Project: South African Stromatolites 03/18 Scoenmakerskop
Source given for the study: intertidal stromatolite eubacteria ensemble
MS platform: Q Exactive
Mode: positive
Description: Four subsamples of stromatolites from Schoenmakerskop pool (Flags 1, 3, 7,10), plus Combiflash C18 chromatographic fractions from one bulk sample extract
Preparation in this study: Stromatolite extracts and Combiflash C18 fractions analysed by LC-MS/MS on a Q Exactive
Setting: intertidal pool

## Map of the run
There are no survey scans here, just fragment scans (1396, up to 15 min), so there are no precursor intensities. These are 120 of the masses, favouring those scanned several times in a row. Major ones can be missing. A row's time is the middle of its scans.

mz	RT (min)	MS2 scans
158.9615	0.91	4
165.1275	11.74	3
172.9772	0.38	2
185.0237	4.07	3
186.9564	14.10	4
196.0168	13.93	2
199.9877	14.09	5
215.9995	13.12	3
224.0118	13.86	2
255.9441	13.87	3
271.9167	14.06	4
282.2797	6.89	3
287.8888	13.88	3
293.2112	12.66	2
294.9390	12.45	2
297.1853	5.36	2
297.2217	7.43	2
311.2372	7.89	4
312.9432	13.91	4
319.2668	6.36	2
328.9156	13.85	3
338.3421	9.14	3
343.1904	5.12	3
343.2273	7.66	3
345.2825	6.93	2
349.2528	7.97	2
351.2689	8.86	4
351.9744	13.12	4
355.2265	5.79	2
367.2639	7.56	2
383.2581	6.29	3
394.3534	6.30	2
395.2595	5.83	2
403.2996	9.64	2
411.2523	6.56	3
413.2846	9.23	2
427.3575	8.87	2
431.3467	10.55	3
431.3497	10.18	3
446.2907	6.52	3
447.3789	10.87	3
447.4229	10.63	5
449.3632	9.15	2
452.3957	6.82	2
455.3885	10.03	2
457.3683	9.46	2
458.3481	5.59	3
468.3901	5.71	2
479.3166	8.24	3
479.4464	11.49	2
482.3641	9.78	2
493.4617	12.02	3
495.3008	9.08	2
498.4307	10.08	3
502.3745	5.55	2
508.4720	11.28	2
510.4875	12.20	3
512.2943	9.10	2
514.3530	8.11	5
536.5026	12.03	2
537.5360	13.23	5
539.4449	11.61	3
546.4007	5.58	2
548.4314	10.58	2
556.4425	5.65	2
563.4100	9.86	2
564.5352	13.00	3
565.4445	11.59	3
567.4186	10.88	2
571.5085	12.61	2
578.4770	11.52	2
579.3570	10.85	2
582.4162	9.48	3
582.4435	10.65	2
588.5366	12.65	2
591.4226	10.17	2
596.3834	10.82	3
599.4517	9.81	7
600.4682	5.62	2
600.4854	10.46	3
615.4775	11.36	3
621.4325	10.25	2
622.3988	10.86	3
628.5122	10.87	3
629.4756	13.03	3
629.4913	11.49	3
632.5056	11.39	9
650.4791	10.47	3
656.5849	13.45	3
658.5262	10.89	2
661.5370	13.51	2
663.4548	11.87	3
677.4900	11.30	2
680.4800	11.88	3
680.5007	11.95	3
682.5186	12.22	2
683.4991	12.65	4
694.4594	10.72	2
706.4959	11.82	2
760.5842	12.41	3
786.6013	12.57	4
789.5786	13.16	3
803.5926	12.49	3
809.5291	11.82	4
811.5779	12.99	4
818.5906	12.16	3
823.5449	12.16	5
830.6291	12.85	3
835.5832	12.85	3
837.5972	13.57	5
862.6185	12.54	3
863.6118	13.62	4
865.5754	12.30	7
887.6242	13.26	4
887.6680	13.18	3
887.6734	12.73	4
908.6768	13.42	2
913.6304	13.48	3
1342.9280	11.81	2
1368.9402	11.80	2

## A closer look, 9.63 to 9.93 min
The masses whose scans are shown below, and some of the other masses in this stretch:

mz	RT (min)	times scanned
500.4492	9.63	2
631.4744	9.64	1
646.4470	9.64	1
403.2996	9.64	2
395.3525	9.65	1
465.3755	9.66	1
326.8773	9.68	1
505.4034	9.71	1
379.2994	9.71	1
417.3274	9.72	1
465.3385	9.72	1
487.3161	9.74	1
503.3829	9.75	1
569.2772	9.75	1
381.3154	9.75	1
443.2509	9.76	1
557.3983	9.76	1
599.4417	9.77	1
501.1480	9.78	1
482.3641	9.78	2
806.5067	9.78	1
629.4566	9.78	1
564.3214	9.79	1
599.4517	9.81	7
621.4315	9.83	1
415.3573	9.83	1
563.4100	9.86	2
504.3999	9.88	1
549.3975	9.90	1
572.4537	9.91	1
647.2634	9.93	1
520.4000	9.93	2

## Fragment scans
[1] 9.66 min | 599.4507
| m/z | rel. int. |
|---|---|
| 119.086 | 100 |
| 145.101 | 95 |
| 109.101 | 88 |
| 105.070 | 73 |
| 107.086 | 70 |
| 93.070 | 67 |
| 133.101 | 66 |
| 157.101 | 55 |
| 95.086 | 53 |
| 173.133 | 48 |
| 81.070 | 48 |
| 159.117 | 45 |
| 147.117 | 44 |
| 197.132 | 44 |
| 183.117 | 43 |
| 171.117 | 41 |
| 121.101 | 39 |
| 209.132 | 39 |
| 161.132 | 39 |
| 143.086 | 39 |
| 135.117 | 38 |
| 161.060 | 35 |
Fragments with one fitting formula: 173.133 C13H17+, 171.117 C13H15+, 161.132 C12H17+, 159.117 C12H15+, 157.101 C12H13+, 147.117 C11H15+, 145.101 C11H13+, 143.086 C11H11+, 135.117 C10H15+, 133.101 C10H13+, 119.086 C9H11+, 109.101 C8H13+, 107.086 C8H11+, 105.070 C8H9+, 95.086 C7H11+, 93.070 C7H9+, 81.070 C6H9+. Tentative formulas, best first: C34H63O8+ 0.45.

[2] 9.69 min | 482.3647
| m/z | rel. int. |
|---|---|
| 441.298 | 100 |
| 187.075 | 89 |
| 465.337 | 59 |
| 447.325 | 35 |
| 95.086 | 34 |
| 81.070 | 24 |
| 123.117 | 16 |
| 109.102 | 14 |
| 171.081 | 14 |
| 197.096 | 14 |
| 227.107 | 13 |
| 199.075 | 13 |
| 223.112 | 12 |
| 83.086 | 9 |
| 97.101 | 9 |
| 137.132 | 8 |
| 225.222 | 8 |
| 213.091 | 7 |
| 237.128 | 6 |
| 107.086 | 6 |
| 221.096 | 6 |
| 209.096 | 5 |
Likely formula C31H44O3 ([M+NH4]+, ion C31H48NO3+). A better scan would help confirm this.
Peak formulas, by exact mass:
- m/z 465.337 C31H45O3+ (NH3 lost)
- m/z 447.325 C31H43O2+ (H2O + NH3 lost)
- m/z 237.128 C17H17O+
- m/z 227.107 C15H15O2+
- m/z 225.222 C15H29O+
- m/z 223.112 C16H15O+
- m/z 221.096 C16H13O+
- m/z 213.091 C14H13O2+
- m/z 209.096 C15H13O+
- m/z 199.075 C13H11O2+
- m/z 197.096 C14H13O+
- m/z 187.075 C12H11O2+
- m/z 171.081 C12H11O+
- m/z 137.132 C10H17+
- m/z 123.117 C9H15+
- m/z 109.102 C8H13+
- m/z 107.086 C8H11+
- m/z 97.101 C7H13+
- m/z 95.086 C7H11+
- m/z 83.086 C6H11+
- m/z 81.070 C6H9+

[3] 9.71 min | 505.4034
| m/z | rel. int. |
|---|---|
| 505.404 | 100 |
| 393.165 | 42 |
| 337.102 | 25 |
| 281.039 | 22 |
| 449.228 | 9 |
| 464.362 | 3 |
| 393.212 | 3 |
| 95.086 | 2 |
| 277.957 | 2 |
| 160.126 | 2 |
Composition C33H54NaO2+; not identified further. Another ion of the same compound would help confirm this.

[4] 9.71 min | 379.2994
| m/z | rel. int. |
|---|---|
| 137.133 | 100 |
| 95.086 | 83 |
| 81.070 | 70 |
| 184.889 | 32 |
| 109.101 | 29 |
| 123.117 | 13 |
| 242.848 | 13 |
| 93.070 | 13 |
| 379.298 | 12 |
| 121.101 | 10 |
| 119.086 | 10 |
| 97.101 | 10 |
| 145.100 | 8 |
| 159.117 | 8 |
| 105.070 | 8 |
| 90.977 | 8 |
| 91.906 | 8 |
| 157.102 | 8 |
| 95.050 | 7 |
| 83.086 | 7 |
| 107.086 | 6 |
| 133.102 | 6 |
Tentative composition C27H39O+.
Peak formulas, by exact mass:
- m/z 379.298 C27H39O+ (precursor)
- m/z 159.117 C12H15+
- m/z 157.102 C12H13+
- m/z 137.133 C10H17+
- m/z 133.102 C10H13+
- m/z 123.117 C9H15+
- m/z 119.086 C9H11+
- m/z 109.101 C8H13+
- m/z 107.086 C8H11+
- m/z 105.070 C8H9+
- m/z 97.101 C7H13+
- m/z 95.086 C7H11+
- m/z 95.050 C6H7O+
- m/z 93.070 C7H9+
- m/z 83.086 C6H11+
- m/z 81.070 C6H9+

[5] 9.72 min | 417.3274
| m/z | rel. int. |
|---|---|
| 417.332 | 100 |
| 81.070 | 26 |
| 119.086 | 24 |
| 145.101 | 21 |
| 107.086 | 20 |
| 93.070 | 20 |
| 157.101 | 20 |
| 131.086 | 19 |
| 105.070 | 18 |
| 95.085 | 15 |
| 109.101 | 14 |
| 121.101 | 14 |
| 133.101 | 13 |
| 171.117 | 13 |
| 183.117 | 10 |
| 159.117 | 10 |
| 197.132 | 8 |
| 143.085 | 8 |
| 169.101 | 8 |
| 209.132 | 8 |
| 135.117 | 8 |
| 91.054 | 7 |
Fragments with one fitting formula: 171.117 C13H15+, 169.101 C13H13+, 159.117 C12H15+, 157.101 C12H13+, 145.101 C11H13+, 143.085 C11H11+, 135.117 C10H15+, 133.101 C10H13+, 131.086 C10H11+, 119.086 C9H11+, 109.101 C8H13+, 107.086 C8H11+, 105.070 C8H9+, 95.085 C7H11+, 93.070 C7H9+, 91.054 C7H7+, 81.070 C6H9+. Commonly read as 91.054 (benzyl or tropylium), though other structures fit.

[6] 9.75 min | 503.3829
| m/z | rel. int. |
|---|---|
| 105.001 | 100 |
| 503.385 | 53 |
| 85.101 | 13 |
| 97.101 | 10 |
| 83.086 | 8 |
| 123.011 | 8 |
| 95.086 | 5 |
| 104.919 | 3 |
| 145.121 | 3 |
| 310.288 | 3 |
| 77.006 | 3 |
Fragments with one fitting formula: 97.101 C7H13+, 85.101 C6H13+, 83.086 C6H11+.

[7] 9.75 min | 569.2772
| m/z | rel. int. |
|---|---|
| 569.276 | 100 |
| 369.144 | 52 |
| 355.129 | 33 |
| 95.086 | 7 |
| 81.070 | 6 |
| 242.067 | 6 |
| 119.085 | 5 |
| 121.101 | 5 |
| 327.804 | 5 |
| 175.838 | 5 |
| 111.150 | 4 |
Fragments with one fitting formula: 119.085 C9H11+, 95.086 C7H11+, 81.070 C6H9+.

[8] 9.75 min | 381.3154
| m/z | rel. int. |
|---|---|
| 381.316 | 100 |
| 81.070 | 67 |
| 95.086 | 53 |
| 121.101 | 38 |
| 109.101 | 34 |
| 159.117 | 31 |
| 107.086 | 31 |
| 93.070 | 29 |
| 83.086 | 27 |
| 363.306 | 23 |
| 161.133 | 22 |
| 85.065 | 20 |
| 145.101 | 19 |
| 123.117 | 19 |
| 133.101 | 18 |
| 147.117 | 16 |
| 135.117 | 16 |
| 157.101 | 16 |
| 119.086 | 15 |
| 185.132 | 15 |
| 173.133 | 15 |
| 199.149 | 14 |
Composition C27H41O+; not identified further. Likely class: Steroids and steroid derivatives.
Peak formulas, by exact mass:
- m/z 381.316 C27H41O+ (precursor)
- m/z 363.306 C27H39+ (H2O lost)
- m/z 199.149 C15H19+
- m/z 185.132 C14H17+
- m/z 173.133 C13H17+
- m/z 161.133 C12H17+
- m/z 159.117 C12H15+
- m/z 157.101 C12H13+
- m/z 147.117 C11H15+
- m/z 145.101 C11H13+
- m/z 135.117 C10H15+
- m/z 133.101 C10H13+
- m/z 123.117 C9H15+
- m/z 119.086 C9H11+
- m/z 109.101 C8H13+
- m/z 107.086 C8H11+
- m/z 95.086 C7H11+
- m/z 93.070 C7H9+
- m/z 85.065 C5H9O+
- m/z 83.086 C6H11+
- m/z 81.070 C6H9+

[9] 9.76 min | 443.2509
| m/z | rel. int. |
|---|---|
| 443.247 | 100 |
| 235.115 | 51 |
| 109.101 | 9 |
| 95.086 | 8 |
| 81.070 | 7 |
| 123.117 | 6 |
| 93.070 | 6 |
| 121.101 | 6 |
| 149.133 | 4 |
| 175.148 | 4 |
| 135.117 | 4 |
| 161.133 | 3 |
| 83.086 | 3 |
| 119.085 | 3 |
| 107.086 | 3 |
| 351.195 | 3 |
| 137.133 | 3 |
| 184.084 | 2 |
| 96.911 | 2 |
Fragments with one fitting formula: 161.133 C12H17+, 149.133 C11H17+, 137.133 C10H17+, 135.117 C10H15+, 123.117 C9H15+, 119.085 C9H11+, 109.101 C8H13+, 107.086 C8H11+, 95.086 C7H11+, 93.070 C7H9+, 83.086 C6H11+, 81.070 C6H9+.

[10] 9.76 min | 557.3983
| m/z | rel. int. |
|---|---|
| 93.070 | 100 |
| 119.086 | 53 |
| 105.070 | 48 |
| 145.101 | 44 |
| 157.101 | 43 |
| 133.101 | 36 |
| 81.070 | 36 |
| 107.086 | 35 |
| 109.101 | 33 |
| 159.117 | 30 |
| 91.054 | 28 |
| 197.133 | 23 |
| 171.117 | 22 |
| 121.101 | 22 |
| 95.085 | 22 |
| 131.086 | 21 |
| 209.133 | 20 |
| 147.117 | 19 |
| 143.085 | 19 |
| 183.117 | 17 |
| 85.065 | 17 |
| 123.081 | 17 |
Fragments with one fitting formula: 171.117 C13H15+, 159.117 C12H15+, 157.101 C12H13+, 147.117 C11H15+, 145.101 C11H13+, 143.085 C11H11+, 133.101 C10H13+, 131.086 C10H11+, 123.081 C8H11O+, 119.086 C9H11+, 109.101 C8H13+, 107.086 C8H11+, 105.070 C8H9+, 95.085 C7H11+, 93.070 C7H9+, 91.054 C7H7+, 85.065 C5H9O+, 81.070 C6H9+. Commonly read as 91.054 (benzyl or tropylium), though other structures fit. Tentative formulas, best first: C38H53O3+ 0.47; C31H58O6P+ 0.24.

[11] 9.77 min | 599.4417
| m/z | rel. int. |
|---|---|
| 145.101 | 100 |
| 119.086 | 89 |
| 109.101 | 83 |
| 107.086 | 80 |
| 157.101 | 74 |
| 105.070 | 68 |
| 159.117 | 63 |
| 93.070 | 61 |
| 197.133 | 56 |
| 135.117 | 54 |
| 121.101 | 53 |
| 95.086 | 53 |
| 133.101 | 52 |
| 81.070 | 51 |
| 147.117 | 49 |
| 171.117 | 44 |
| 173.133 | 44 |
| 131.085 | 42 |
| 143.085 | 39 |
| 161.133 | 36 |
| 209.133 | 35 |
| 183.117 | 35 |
Fragments with one fitting formula: 173.133 C13H17+, 171.117 C13H15+, 161.133 C12H17+, 159.117 C12H15+, 157.101 C12H13+, 147.117 C11H15+, 145.101 C11H13+, 143.085 C11H11+, 135.117 C10H15+, 133.101 C10H13+, 131.085 C10H11+, 119.086 C9H11+, 109.101 C8H13+, 107.086 C8H11+, 105.070 C8H9+, 95.086 C7H11+, 93.070 C7H9+, 81.070 C6H9+. Tentative formulas, best first: C36H59N2O5+ 0.49.

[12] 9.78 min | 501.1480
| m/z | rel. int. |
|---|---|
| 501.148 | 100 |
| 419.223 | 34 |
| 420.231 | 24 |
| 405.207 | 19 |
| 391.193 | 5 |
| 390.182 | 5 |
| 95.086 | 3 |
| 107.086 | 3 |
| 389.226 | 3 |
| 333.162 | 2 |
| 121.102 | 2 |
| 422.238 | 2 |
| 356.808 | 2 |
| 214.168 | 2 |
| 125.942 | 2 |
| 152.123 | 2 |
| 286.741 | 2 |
Fragments with one fitting formula: 107.086 C8H11+, 95.086 C7H11+.

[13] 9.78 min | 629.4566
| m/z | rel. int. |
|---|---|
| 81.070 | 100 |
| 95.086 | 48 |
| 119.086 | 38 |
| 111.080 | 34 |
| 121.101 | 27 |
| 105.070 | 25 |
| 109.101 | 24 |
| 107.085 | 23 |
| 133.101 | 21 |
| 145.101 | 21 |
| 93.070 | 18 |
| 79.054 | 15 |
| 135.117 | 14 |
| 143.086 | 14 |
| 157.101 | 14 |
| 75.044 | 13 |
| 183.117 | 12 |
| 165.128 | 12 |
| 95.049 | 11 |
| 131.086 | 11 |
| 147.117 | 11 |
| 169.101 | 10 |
Tentative formulas, best first: C42H61O4+ 0.71. If right, neutral C42H60O4, [M+H]+. Under C42H61O4+: assigned product ions: 183.117 C14H15+, 169.101 C13H13+, 165.128 C11H17O+, 157.101 C12H13+, 147.117 C11H15+, 145.101 C11H13+, 143.086 C11H11+, 135.117 C10H15+, 133.101 C10H13+, 131.086 C10H11+, 119.086 C9H11+, 111.080 C7H11O+, 109.101 C8H13+, 107.085 C8H11+, 105.070 C8H9+, 95.086 C7H11+, 95.049 C6H7O+, 93.070 C7H9+, 81.070 C6H9+, 79.054 C6H7+, 75.044 C3H7O2+.

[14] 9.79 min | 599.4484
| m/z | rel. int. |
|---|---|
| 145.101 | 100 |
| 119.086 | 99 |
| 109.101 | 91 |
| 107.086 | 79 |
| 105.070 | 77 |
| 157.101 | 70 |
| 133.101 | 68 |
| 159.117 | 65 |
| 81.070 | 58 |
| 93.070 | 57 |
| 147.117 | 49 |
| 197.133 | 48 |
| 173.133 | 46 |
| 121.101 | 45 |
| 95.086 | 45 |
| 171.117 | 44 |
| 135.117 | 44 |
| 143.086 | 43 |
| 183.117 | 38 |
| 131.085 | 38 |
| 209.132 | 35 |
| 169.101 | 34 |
Fragments with one fitting formula: 173.133 C13H17+, 171.117 C13H15+, 169.101 C13H13+, 159.117 C12H15+, 157.101 C12H13+, 147.117 C11H15+, 145.101 C11H13+, 143.086 C11H11+, 135.117 C10H15+, 133.101 C10H13+, 131.085 C10H11+, 119.086 C9H11+, 109.101 C8H13+, 107.086 C8H11+, 105.070 C8H9+, 95.086 C7H11+, 93.070 C7H9+, 81.070 C6H9+. Tentative formulas, best first: C41H59O3+ 0.23.

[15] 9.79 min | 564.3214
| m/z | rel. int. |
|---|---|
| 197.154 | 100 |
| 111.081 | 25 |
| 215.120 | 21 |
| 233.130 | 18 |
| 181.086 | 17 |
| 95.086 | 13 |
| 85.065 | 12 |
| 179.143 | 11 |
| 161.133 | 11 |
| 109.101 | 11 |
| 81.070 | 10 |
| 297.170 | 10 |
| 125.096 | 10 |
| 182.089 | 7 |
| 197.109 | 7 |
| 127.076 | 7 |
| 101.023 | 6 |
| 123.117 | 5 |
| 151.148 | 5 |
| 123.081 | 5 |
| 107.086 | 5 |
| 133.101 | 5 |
Fragments with one fitting formula: 161.133 C12H17+, 151.148 C11H19+, 127.076 C7H11O2+, 125.096 C8H13O+, 123.117 C9H15+, 123.081 C8H11O+, 111.081 C7H11O+, 109.101 C8H13+, 107.086 C8H11+, 101.023 C4H5O3+, 95.086 C7H11+, 85.065 C5H9O+, 81.070 C6H9+.

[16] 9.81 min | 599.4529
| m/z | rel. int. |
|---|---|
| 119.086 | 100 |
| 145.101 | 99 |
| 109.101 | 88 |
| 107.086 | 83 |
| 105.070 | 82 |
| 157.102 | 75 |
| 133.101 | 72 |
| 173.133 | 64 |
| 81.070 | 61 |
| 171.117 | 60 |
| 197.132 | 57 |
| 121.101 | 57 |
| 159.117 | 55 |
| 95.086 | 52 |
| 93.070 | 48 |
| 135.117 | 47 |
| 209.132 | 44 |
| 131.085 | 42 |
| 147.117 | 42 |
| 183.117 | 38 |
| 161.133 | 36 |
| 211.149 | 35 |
[M+Na]+ of C32H64O8; a weak lead is CC(O)CCCCCCCCCCCCCCCCCCCCCC(O)CCOC1OC(CO)C(O)C(O)C1O or something close to it. Another ion of the same compound would help confirm this.
Peak formulas, by exact mass:
- m/z 211.149 C16H19+
- m/z 209.132 C16H17+
- m/z 197.132 C15H17+
- m/z 183.117 C14H15+
- m/z 173.133 C13H17+
- m/z 171.117 C13H15+
- m/z 161.133 C12H17+
- m/z 159.117 C12H15+
- m/z 157.102 C12H13+
- m/z 147.117 C11H15+
- m/z 145.101 C11H13+
- m/z 135.117 C10H15+
- m/z 133.101 C10H13+
- m/z 131.085 C10H11+
- m/z 119.086 C9H11+
- m/z 109.101 C8H13+
- m/z 107.086 C8H11+
- m/z 105.070 C8H9+
- m/z 95.086 C7H11+
- m/z 93.070 C7H9+
- m/z 81.070 C6H9+

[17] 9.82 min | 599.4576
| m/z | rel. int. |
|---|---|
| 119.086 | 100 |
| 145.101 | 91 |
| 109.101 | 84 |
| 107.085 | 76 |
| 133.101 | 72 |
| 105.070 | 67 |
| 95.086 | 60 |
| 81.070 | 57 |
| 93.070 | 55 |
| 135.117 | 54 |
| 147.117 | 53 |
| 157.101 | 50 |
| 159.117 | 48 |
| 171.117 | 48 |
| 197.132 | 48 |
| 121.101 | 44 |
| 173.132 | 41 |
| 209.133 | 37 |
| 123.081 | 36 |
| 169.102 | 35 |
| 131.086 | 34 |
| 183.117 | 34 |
Fragments with one fitting formula: 173.132 C13H17+, 171.117 C13H15+, 169.102 C13H13+, 159.117 C12H15+, 157.101 C12H13+, 147.117 C11H15+, 145.101 C11H13+, 135.117 C10H15+, 133.101 C10H13+, 131.086 C10H11+, 123.081 C8H11O+, 119.086 C9H11+, 109.101 C8H13+, 107.085 C8H11+, 105.070 C8H9+, 95.086 C7H11+, 93.070 C7H9+, 81.070 C6H9+. Tentative formulas, best first: C40H59N2O2+ 0.47.

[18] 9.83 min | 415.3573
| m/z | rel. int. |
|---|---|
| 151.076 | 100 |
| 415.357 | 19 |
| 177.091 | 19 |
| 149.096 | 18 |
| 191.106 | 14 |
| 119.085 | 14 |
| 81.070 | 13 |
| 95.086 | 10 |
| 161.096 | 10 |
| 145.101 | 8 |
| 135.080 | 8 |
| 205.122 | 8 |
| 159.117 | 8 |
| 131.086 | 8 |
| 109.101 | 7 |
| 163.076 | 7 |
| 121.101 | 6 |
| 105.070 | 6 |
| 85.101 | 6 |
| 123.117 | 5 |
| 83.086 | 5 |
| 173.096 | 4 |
Tentative composition C28H47O2+.
Peak formulas, by exact mass:
- m/z 415.357 C28H47O2+ (precursor)
- m/z 205.122 C13H17O2+
- m/z 191.106 C12H15O2+
- m/z 177.091 C11H13O2+
- m/z 173.096 C12H13O+
- m/z 163.076 C10H11O2+
- m/z 161.096 C11H13O+
- m/z 159.117 C12H15+
- m/z 151.076 C9H11O2+
- m/z 149.096 C10H13O+
- m/z 145.101 C11H13+
- m/z 135.080 C9H11O+
- m/z 131.086 C10H11+
- m/z 123.117 C9H15+
- m/z 119.085 C9H11+
- m/z 109.101 C8H13+
- m/z 105.070 C8H9+
- m/z 95.086 C7H11+
- m/z 85.101 C6H13+
- m/z 83.086 C6H11+
- m/z 81.070 C6H9+

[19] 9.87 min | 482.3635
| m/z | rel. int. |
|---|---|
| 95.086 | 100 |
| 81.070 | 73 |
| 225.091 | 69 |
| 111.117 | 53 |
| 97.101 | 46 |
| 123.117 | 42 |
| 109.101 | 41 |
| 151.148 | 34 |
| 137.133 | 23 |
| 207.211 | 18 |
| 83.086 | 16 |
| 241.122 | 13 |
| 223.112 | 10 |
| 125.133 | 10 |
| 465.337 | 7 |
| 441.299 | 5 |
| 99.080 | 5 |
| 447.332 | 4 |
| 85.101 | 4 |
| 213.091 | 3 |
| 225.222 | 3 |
Composition C31H48NO3+; not identified further.
Peak formulas, by exact mass:
- m/z 465.337 C31H45O3+ (NH3 lost)
- m/z 241.122 C16H17O2+
- m/z 225.091 C15H13O2+
- m/z 223.112 C16H15O+
- m/z 207.211 C15H27+
- m/z 151.148 C11H19+
- m/z 137.133 C10H17+
- m/z 125.133 C9H17+
- m/z 123.117 C9H15+
- m/z 111.117 C8H15+
- m/z 109.101 C8H13+
- m/z 99.080 C6H11O+
- m/z 97.101 C7H13+
- m/z 95.086 C7H11+
- m/z 83.086 C6H11+
- m/z 81.070 C6H9+

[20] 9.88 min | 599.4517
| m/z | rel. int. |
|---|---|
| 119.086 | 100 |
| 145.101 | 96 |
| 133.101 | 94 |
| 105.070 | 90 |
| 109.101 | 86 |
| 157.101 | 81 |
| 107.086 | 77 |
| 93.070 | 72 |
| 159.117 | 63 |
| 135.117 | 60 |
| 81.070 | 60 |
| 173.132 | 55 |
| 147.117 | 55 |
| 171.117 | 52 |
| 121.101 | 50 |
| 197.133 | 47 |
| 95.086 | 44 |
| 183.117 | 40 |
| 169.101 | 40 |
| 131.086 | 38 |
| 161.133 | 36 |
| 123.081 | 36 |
[M+Na]+ of C32H64O8; a weak lead is CC(O)CCCCCCCCCCCCCCCCCCCCCC(O)CCOC1OC(CO)C(O)C(O)C1O or something close to it. Another ion of the same compound would help confirm this.
Peak formulas, by exact mass:
- m/z 197.133 C15H17+
- m/z 183.117 C14H15+
- m/z 173.132 C13H17+
- m/z 171.117 C13H15+
- m/z 169.101 C13H13+
- m/z 161.133 C12H17+
- m/z 159.117 C12H15+
- m/z 157.101 C12H13+
- m/z 147.117 C11H15+
- m/z 145.101 C11H13+
- m/z 135.117 C10H15+
- m/z 133.101 C10H13+
- m/z 131.086 C10H11+
- m/z 123.081 C8H11O+
- m/z 119.086 C9H11+
- m/z 109.101 C8H13+
- m/z 107.086 C8H11+
- m/z 105.070 C8H9+
- m/z 95.086 C7H11+
- m/z 93.070 C7H9+
- m/z 81.070 C6H9+

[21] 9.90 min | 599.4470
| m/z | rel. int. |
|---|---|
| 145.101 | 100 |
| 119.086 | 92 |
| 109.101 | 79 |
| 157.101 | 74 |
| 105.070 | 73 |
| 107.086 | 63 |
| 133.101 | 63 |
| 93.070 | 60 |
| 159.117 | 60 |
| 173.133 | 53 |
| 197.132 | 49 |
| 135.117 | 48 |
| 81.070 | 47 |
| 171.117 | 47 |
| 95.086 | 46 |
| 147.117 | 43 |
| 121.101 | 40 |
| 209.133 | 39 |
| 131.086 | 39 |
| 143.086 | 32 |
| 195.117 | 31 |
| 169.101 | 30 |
[M+Na]+ of C32H64O8; a weak lead is CC(O)CCCCCCCCCCCCCCCCCCCCCC(O)CCOC1OC(CO)C(O)C(O)C1O or something close to it. Another ion of the same compound would help confirm this.
Peak formulas, by exact mass:
- m/z 209.133 C16H17+
- m/z 197.132 C15H17+
- m/z 195.117 C15H15+
- m/z 173.133 C13H17+
- m/z 171.117 C13H15+
- m/z 169.101 C13H13+
- m/z 159.117 C12H15+
- m/z 157.101 C12H13+
- m/z 147.117 C11H15+
- m/z 145.101 C11H13+
- m/z 143.086 C11H11+
- m/z 135.117 C10H15+
- m/z 133.101 C10H13+
- m/z 131.086 C10H11+
- m/z 119.086 C9H11+
- m/z 109.101 C8H13+
- m/z 107.086 C8H11+
- m/z 105.070 C8H9+
- m/z 95.086 C7H11+
- m/z 93.070 C7H9+
- m/z 81.070 C6H9+

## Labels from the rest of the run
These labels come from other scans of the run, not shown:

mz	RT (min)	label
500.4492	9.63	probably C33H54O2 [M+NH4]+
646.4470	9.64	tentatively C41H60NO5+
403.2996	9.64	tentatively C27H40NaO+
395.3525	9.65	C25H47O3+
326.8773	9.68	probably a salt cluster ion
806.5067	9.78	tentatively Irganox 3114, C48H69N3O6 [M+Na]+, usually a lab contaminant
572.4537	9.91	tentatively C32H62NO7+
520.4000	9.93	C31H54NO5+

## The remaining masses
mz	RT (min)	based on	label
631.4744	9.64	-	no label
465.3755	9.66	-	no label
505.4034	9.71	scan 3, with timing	probably [M+Na]+ of the molecule that gives 500.4492 (C33H54O2)
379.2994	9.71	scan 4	tentatively C27H39O+
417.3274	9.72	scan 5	no label
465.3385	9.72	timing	probably [M+H]+ of the molecule that gives 482.3641 (C31H44O3)
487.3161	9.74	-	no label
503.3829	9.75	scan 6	no label
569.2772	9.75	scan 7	no label
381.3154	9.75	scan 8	C27H41O+
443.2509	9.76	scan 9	no label
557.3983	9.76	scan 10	no label
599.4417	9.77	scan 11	no label
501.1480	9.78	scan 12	no label
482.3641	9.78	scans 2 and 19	probably C31H44O3 [M+NH4]+
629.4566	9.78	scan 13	no label
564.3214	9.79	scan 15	no label
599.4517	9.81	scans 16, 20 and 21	tentatively CC(O)CCCCCCCCCCCCCCCCCCCCCC(O)CCOC1OC(CO)C(O)C(O)C1O or an isomer, C32H64O8 [M+Na]+
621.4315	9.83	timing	probably [M+2Na-H]+ of the molecule that gives 599.4517 (C32H64O8)
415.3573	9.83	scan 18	tentatively C28H47O2+
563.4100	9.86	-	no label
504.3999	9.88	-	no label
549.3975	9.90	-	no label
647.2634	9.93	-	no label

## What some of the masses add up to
- At 9.63 min, 2 masses probably come from one molecule, C33H54O2: 500.4492 [M+NH4]+ and 505.4034 [M+Na]+.
- At 9.78 min, 2 masses probably come from one molecule, C31H44O3: 482.3641 [M+NH4]+ and 465.3385 [M+H]+.
- At 9.81 min, 2 masses probably come from one molecule, tentatively CC(O)CCCCCCCCCCCCCCCCCCCCCC(O)CCOC1OC(CO)C(O)C(O)C1O or an isomer (C32H64O8): 599.4517 [M+Na]+ and 621.4315 [M+2Na-H]+.